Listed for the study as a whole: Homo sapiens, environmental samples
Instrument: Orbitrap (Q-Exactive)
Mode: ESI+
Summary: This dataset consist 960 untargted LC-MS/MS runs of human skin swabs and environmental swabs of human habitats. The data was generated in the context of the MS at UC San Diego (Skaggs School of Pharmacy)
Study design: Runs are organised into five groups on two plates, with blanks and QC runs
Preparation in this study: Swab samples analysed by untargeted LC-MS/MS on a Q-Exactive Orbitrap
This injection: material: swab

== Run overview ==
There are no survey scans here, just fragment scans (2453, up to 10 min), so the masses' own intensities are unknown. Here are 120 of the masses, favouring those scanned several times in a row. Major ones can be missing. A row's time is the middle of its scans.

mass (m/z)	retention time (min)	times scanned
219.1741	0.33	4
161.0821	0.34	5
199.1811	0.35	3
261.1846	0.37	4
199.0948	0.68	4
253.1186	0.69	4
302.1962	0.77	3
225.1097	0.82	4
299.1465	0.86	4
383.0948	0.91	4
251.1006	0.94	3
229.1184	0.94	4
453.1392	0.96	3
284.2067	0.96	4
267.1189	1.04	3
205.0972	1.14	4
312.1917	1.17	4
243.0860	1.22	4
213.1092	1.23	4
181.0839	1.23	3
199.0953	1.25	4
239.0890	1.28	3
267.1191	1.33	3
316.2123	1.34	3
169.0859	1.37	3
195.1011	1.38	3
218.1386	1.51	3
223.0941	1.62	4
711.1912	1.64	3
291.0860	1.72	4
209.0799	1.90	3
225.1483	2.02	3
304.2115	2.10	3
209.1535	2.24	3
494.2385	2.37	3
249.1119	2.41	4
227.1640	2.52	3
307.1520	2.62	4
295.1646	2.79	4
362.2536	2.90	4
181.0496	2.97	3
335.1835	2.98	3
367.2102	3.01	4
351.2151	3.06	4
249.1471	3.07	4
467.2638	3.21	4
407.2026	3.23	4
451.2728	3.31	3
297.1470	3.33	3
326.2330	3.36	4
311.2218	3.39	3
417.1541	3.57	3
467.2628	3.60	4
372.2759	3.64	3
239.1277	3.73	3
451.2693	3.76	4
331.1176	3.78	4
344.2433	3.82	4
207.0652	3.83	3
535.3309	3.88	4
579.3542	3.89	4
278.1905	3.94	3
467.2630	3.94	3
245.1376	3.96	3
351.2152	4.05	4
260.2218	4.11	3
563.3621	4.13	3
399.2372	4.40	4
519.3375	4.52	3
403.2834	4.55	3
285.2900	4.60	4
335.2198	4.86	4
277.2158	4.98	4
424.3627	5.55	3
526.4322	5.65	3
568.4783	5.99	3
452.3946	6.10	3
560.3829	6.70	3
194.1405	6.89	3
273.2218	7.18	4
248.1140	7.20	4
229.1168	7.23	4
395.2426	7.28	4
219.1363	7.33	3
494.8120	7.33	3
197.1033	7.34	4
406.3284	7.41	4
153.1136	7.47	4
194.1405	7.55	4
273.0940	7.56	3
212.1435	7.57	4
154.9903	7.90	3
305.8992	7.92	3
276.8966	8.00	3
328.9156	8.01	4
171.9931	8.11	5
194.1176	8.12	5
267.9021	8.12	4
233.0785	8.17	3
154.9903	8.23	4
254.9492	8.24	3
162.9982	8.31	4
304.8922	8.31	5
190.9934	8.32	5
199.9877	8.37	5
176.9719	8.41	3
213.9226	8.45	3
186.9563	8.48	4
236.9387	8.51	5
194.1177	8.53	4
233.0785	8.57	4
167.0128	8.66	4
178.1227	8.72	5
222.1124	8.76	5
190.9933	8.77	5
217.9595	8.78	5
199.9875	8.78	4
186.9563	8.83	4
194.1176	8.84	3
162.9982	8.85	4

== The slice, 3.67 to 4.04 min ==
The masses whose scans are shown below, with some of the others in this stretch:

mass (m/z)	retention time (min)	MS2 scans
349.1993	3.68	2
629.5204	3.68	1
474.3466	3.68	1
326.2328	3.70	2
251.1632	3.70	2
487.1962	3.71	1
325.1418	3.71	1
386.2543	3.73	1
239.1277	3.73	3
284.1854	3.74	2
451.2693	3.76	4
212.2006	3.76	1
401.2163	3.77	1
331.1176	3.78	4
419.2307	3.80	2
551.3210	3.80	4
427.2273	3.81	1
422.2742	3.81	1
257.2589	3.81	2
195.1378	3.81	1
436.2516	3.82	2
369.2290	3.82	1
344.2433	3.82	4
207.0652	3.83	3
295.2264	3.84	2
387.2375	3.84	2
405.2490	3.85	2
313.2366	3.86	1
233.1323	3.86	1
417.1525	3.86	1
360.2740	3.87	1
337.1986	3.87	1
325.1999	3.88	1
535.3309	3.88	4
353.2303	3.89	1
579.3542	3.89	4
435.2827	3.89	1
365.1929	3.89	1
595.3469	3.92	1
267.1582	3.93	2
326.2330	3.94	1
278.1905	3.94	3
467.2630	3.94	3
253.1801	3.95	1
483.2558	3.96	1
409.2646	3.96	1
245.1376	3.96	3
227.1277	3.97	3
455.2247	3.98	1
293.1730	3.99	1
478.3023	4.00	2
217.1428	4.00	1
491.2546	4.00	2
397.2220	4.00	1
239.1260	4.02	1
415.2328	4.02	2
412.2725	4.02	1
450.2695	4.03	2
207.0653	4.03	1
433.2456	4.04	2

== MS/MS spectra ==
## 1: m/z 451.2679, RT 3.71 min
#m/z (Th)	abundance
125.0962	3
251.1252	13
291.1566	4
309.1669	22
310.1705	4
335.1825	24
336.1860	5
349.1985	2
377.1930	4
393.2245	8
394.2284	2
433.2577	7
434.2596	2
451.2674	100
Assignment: Neutral losses: H2O to 433.2577. Fragments with one fitting formula: 125.0962 C8H13O+. Ranked ion formulas (unconfirmed): C23H40NaO7+ 0.29.

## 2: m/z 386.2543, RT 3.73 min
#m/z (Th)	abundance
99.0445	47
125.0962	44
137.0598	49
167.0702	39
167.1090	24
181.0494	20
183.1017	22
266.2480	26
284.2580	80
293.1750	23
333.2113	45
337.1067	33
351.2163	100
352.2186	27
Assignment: The ion is C20H36NO6+. A better scan would help confirm this. (p = 0.93).
Assigned peaks:
  351.2163 C20H31O5+ (H2O + NH3 lost)
  293.1750 C17H25O4+
  284.2580 C17H34NO2+ (C3H2O4 lost)
  266.2480 C17H32NO+ (C3H4O5 lost)
  183.1017 C10H15O3+
  181.0494 C9H9O4+
  167.0702 C9H11O3+
  137.0598 C8H9O2+
  125.0962 C8H13O+
  99.0445 C5H7O2+

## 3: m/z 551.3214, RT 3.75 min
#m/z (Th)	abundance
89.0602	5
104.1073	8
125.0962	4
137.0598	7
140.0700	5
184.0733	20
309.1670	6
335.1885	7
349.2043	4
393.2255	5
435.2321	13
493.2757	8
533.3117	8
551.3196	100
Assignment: Neutral losses: H2O to 533.3117. Fragments with one fitting formula: 125.0962 C8H13O+, 104.1073 C5H14NO+, 89.0602 C4H9O2+. Possible markers: 104.1073 (choline), 89.0602 (polyethylene glycol unit).

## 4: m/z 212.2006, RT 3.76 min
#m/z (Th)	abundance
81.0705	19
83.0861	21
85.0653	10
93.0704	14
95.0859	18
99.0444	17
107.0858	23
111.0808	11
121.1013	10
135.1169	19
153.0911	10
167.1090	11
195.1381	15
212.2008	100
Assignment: Ion C13H26NO+, likely [M+H]+ of C13H25NO; structure open.

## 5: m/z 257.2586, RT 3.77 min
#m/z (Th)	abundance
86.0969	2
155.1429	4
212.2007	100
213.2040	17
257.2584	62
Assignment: Likely N-[3-(dimethylamino)propyl]decanamide, CCCCCCCCCC(=O)NCCCN(C)C (C15H32N2O, [M+H]+). (p = 0.79). Likely class: Fatty Acyls.
Possible structures for C15H32N2O [M+H]+ (probability):
  N-[3-(dimethylamino)propyl]decanamide, CCCCCCCCCC(=O)NCCCN(C)C: 0.79
  none of these: 0.21
Assigned peaks:
  257.2584 C15H33N2O+ (precursor)
  212.2007 C13H26NO+ (C2H7N lost)

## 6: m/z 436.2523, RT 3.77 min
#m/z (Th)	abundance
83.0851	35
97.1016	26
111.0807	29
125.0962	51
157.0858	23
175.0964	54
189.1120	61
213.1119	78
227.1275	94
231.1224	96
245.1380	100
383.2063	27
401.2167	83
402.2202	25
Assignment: Tentative composition C20H38NO9+.
Assigned peaks:
  401.2167 C20H33O8+ (H2O + NH3 lost)
  383.2063 C20H31O7+ (2 H2O + NH3 lost)
  245.1380 C12H21O5+ (C8H17NO4 lost)
  231.1224 C11H19O5+
  227.1275 C12H19O4+
  213.1119 C11H17O4+
  189.1120 C9H17O4+
  175.0964 C8H15O4+
  157.0858 C8H13O3+
  125.0962 C8H13O+
  111.0807 C7H11O+
  97.1016 C7H13+
  83.0851 C6H11+

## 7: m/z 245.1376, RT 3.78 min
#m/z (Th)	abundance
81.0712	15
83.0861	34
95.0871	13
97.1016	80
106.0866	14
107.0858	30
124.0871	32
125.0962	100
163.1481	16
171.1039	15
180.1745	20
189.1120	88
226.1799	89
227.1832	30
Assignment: Neutral losses: C6H10O5 to 83.0861. Fragments with one fitting formula: 125.0962 C8H13O+, 124.0871 C6H10N3+, 107.0858 C8H11+, 106.0866 C4H12NO2+, 97.1016 C7H13+, 83.0861 C6H11+.

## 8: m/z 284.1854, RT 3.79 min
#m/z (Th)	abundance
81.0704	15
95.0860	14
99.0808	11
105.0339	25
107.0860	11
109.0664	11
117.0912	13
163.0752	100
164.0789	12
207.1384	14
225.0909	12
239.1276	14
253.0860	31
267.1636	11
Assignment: Tentative composition C15H26NO4+. Much of the strong signal is not assigned to this ion.

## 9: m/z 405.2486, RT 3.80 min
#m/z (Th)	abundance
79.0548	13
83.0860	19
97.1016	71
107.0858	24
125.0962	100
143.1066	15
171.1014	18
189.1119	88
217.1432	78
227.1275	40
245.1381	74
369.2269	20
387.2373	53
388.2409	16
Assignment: Tentative composition C20H37O8+.
Assigned peaks:
  387.2373 C20H35O7+ (H2O lost)
  369.2269 C20H33O6+ (2 H2O lost)
  245.1381 C12H21O5+ (C8H16O3 lost)
  227.1275 C12H19O4+ (C8H18O4 lost)
  217.1432 C11H21O4+ (C9H16O4 lost)
  189.1119 C9H17O4+
  171.1014 C9H15O3+
  143.1066 C8H15O2+
  125.0962 C8H13O+
  107.0858 C8H11+
  97.1016 C7H13+
  83.0860 C6H11+
  79.0548 C6H7+

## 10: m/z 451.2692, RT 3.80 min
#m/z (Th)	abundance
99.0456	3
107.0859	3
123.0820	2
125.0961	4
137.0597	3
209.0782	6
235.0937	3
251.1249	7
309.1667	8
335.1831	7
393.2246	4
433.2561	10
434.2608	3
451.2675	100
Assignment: Fragments with one fitting formula: 125.0961 C8H13O+, 107.0859 C8H11+.

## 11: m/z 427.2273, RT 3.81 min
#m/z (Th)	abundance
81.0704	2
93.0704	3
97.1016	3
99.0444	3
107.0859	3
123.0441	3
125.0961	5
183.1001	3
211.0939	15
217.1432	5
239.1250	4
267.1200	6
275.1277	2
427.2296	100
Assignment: Fragments with one fitting formula: 125.0961 C8H13O+, 123.0441 C7H7O2+, 107.0859 C8H11+, 99.0444 C5H7O2+, 97.1016 C7H13+, 93.0704 C7H9+, 81.0704 C6H9+.

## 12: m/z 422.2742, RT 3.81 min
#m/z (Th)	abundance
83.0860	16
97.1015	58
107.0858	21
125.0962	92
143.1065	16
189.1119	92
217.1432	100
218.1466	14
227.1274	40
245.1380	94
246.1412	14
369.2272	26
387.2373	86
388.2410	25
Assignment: Tentative composition C20H40NO8+.
Assigned peaks:
  387.2373 C20H35O7+ (H2O + NH3 lost)
  369.2272 C20H33O6+ (2 H2O + NH3 lost)
  245.1380 C12H21O5+ (C8H19NO3 lost)
  227.1274 C12H19O4+
  217.1432 C11H21O4+
  189.1119 C9H17O4+
  143.1065 C8H15O2+
  125.0962 C8H13O+
  107.0858 C8H11+
  97.1015 C7H13+
  83.0860 C6H11+

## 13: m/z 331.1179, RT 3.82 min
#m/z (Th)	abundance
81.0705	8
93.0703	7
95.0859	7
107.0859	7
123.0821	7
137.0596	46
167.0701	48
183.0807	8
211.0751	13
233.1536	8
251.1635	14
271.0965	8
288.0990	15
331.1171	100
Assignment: Ion C18H19O6+, likely [M+H]+ of C18H18O6; structure open. (p = 0.80).
Assigned peaks:
  331.1171 C18H19O6+ (precursor)
  288.0990 C16H16O5+•
  271.0965 C16H15O4+ (C2H4O2 lost)
  211.0751 C14H11O2+ (C4H8O4 lost)
  183.0807 C13H11O+ (C5H8O5 lost)
  167.0701 C9H11O3+ (C9H8O3 lost)
  137.0596 C8H9O2+ (C10H10O4 lost)
  107.0859 C8H11+
  95.0859 C7H11+
  93.0703 C7H9+
  81.0705 C6H9+

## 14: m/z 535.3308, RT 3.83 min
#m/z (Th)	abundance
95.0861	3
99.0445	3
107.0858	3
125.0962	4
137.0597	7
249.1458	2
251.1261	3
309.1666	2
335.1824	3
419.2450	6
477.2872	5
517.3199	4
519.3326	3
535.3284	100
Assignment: Neutral losses: H2O to 517.3199. Fragments with one fitting formula: 125.0962 C8H13O+, 107.0858 C8H11+, 99.0445 C5H7O2+, 95.0861 C7H11+.

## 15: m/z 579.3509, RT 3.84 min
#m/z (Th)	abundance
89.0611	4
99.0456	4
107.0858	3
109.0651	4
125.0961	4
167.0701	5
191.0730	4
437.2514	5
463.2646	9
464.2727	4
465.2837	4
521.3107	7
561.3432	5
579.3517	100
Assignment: Fragments with one fitting formula: 125.0961 C8H13O+, 109.0651 C7H9O+, 107.0858 C8H11+.

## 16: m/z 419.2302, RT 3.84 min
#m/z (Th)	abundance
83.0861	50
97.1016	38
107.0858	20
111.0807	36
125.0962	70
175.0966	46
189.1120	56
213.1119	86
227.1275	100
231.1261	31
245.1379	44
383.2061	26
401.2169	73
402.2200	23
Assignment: Fragments with one fitting formula: 125.0962 C8H13O+, 111.0807 C7H11O+, 107.0858 C8H11+, 97.1016 C7H13+, 83.0861 C6H11+.

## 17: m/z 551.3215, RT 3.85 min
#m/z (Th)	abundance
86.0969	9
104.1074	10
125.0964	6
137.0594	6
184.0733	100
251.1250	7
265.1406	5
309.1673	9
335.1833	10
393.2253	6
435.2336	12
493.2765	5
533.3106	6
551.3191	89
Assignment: Fragments with one fitting formula: 125.0964 C8H13O+, 104.1074 C5H14NO+, 86.0969 C5H12N+.

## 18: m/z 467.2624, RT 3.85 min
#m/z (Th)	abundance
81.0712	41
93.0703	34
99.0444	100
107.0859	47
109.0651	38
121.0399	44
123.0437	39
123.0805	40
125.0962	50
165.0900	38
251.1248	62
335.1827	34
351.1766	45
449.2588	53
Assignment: Fragments with one fitting formula: 125.0962 C8H13O+, 123.0805 C8H11O+, 109.0651 C7H9O+, 107.0859 C8H11+, 99.0444 C5H7O2+, 93.0703 C7H9+.

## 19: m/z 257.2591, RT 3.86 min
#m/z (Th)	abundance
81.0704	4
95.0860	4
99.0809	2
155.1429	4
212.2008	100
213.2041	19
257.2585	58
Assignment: Likely N-[3-(dimethylamino)propyl]decanamide, CCCCCCCCCC(=O)NCCCN(C)C (C15H32N2O, [M+H]+). (p = 0.77). Likely class: Fatty Acyls.
Possible structures for C15H32N2O [M+H]+ (probability):
  N-[3-(dimethylamino)propyl]decanamide, CCCCCCCCCC(=O)NCCCN(C)C: 0.77
  none of these: 0.23
Assigned peaks:
  257.2585 C15H33N2O+ (precursor)
  212.2008 C13H26NO+ (C2H7N lost)
  95.0860 C7H11+

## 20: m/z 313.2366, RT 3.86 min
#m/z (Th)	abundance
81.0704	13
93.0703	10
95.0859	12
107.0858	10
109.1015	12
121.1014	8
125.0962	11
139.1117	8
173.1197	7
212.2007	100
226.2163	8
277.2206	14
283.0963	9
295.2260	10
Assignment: Ion C18H33O4+, likely [M+H]+ of C18H32O4; structure open. Much of the strong signal is not assigned to this ion.

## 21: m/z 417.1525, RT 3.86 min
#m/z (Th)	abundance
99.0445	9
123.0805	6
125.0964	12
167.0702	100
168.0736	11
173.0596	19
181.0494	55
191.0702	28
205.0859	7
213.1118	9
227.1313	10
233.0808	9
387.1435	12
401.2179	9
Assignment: Tentative composition C22H25O8+. A better scan would help confirm this. (p = 0.56).
Assigned peaks:
  387.1435 C21H23O7+ (CH2O lost)
  233.0808 C13H13O4+ (C9H12O4 lost)
  213.1118 C11H17O4+
  205.0859 C12H13O3+
  191.0702 C11H11O3+
  181.0494 C9H9O4+
  173.0596 C11H9O2+
  167.0702 C9H11O3+
  125.0964 C8H13O+
  123.0805 C8H11O+
  99.0445 C5H7O2+

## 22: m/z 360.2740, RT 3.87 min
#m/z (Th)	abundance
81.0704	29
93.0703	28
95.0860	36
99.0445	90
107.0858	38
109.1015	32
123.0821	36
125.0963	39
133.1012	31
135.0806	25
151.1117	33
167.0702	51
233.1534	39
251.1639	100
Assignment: Tentative composition C19H38NO5+. This ion alone may not settle the call. (p = 0.58).
Assigned peaks:
  167.0702 C9H11O3+
  151.1117 C10H15O+
  135.0806 C9H11O+
  133.1012 C10H13+
  125.0963 C8H13O+
  109.1015 C8H13+
  107.0858 C8H11+
  99.0445 C5H7O2+
  95.0860 C7H11+
  93.0703 C7H9+
  81.0704 C6H9+

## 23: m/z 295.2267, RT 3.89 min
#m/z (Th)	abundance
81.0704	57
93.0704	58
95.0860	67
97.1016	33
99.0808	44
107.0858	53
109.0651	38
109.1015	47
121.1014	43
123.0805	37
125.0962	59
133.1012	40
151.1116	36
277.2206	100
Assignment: Appears at about the same time as scan 20, and the two masses fit one molecule, C18H32O4, as [M+H]+ there and [M+H-H2O]+ here. The ion is then C18H31O3+.
Assigned peaks:
  151.1116 C10H15O+ (C8H16O2 lost)
  133.1012 C10H13+ (C8H18O3 lost)
  125.0962 C8H13O+ (C10H18O2 lost)
  123.0805 C8H11O+ (C10H20O2 lost)
  121.1014 C9H13+ (C9H18O3 lost)
  109.1015 C8H13+ (C10H18O3 lost)
  109.0651 C7H9O+ (C11H22O2 lost)
  107.0858 C8H11+ (C10H20O3 lost)
  99.0808 C6H11O+ (C12H20O2 lost)
  97.1016 C7H13+ (C11H18O3 lost)
  95.0860 C7H11+
  93.0704 C7H9+
  81.0704 C6H9+

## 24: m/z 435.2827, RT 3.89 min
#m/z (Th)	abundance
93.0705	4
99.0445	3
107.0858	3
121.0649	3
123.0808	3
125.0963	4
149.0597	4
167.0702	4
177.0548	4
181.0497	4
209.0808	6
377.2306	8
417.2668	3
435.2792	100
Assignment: Fragments with one fitting formula: 125.0963 C8H13O+, 123.0808 C8H11O+, 121.0649 C8H9O+, 107.0858 C8H11+, 99.0445 C5H7O2+, 93.0705 C7H9+.

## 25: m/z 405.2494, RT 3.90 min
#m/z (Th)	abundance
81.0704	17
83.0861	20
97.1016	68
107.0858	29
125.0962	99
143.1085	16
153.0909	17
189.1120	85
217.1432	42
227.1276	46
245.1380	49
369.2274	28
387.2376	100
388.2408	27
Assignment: Tentative composition C20H37O8+.
Assigned peaks:
  387.2376 C20H35O7+ (H2O lost)
  369.2274 C20H33O6+ (2 H2O lost)
  245.1380 C12H21O5+ (C8H16O3 lost)
  227.1276 C12H19O4+ (C8H18O4 lost)
  217.1432 C11H21O4+ (C9H16O4 lost)
  189.1120 C9H17O4+
  153.0909 C9H13O2+
  125.0962 C8H13O+
  107.0858 C8H11+
  97.1016 C7H13+
  83.0861 C6H11+
  81.0704 C6H9+

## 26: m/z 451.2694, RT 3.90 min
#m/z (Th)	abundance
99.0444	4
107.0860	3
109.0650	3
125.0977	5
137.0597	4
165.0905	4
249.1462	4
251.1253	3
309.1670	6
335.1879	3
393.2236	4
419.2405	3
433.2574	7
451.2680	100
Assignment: Fragments with one fitting formula: 109.0650 C7H9O+, 107.0860 C8H11+, 99.0444 C5H7O2+.

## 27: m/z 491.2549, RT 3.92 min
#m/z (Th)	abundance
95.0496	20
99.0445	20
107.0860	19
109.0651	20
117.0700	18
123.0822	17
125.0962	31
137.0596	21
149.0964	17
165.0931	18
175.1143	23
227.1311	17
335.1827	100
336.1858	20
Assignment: Fragments with one fitting formula: 149.0964 C10H13O+, 125.0962 C8H13O+, 117.0700 C9H9+, 109.0651 C7H9O+, 107.0860 C8H11+, 99.0445 C5H7O2+, 95.0496 C6H7O+.

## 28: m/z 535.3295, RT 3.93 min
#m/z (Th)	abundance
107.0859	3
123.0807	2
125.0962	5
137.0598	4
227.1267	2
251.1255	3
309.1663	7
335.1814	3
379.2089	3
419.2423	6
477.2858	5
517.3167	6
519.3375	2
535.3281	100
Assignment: Fragments with one fitting formula: 125.0962 C8H13O+, 123.0807 C8H11O+, 107.0859 C8H11+.

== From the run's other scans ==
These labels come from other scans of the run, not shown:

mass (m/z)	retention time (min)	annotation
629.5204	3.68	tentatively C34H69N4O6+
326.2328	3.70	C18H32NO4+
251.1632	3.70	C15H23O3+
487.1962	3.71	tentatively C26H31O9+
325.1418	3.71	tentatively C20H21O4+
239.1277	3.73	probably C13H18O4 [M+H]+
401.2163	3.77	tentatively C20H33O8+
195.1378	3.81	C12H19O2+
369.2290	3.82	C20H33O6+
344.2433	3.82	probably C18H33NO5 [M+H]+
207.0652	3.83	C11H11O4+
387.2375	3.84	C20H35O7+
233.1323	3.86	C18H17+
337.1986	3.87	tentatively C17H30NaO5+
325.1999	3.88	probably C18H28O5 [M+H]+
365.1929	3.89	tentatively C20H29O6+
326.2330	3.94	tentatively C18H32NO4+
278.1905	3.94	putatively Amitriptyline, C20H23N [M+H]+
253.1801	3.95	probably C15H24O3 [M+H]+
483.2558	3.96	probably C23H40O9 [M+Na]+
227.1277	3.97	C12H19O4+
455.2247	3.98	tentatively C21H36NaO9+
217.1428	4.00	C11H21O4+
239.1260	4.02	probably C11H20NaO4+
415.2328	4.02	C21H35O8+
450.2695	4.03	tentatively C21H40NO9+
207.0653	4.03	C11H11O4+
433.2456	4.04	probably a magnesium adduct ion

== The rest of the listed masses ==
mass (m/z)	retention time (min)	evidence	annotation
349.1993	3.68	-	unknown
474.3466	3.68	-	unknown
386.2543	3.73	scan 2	probably C20H36NO6+
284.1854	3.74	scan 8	tentatively C15H26NO4+ (the spectrum may be mixed)
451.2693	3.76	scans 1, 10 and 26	unknown
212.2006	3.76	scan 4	probably C13H25NO [M+H]+
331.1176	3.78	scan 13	probably C18H18O6 [M+H]+
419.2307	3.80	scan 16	unknown
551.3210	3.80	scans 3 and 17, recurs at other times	unknown (perhaps background, or a peak's tail)
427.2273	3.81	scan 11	unknown
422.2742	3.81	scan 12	tentatively C20H40NO8+
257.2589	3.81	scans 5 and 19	likely N-[3-(dimethylamino)propyl]decanamide, C15H32N2O [M+H]+, usually a lab contaminant
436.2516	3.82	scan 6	tentatively C20H38NO9+
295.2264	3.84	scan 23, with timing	probably [M+H-H2O]+ of the molecule that gives 313.2366 (C18H32O4)
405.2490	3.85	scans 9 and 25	tentatively C20H37O8+
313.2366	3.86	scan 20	probably C18H32O4 [M+H]+ (the spectrum may be mixed)
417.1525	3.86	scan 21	tentatively C22H25O8+
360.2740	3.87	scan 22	tentatively C19H38NO5+
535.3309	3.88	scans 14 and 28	unknown
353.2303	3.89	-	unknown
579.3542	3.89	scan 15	unknown
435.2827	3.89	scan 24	unknown
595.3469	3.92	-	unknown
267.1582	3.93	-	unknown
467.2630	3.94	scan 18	unknown
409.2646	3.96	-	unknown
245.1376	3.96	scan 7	unknown
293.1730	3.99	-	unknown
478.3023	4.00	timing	probably [M+NH4]+ of the molecule that gives 483.2558 (C23H40O9)
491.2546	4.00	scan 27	unknown
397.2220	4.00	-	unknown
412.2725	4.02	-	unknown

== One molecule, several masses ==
- At 3.86 min, 2 masses probably come from one molecule, C18H32O4: 313.2366 [M+H]+ and 295.2264 [M+H-H2O]+.
- At 3.96 min, 2 masses probably come from one molecule, C23H40O9: 483.2558 [M+Na]+ and 478.3023 [M+NH4]+.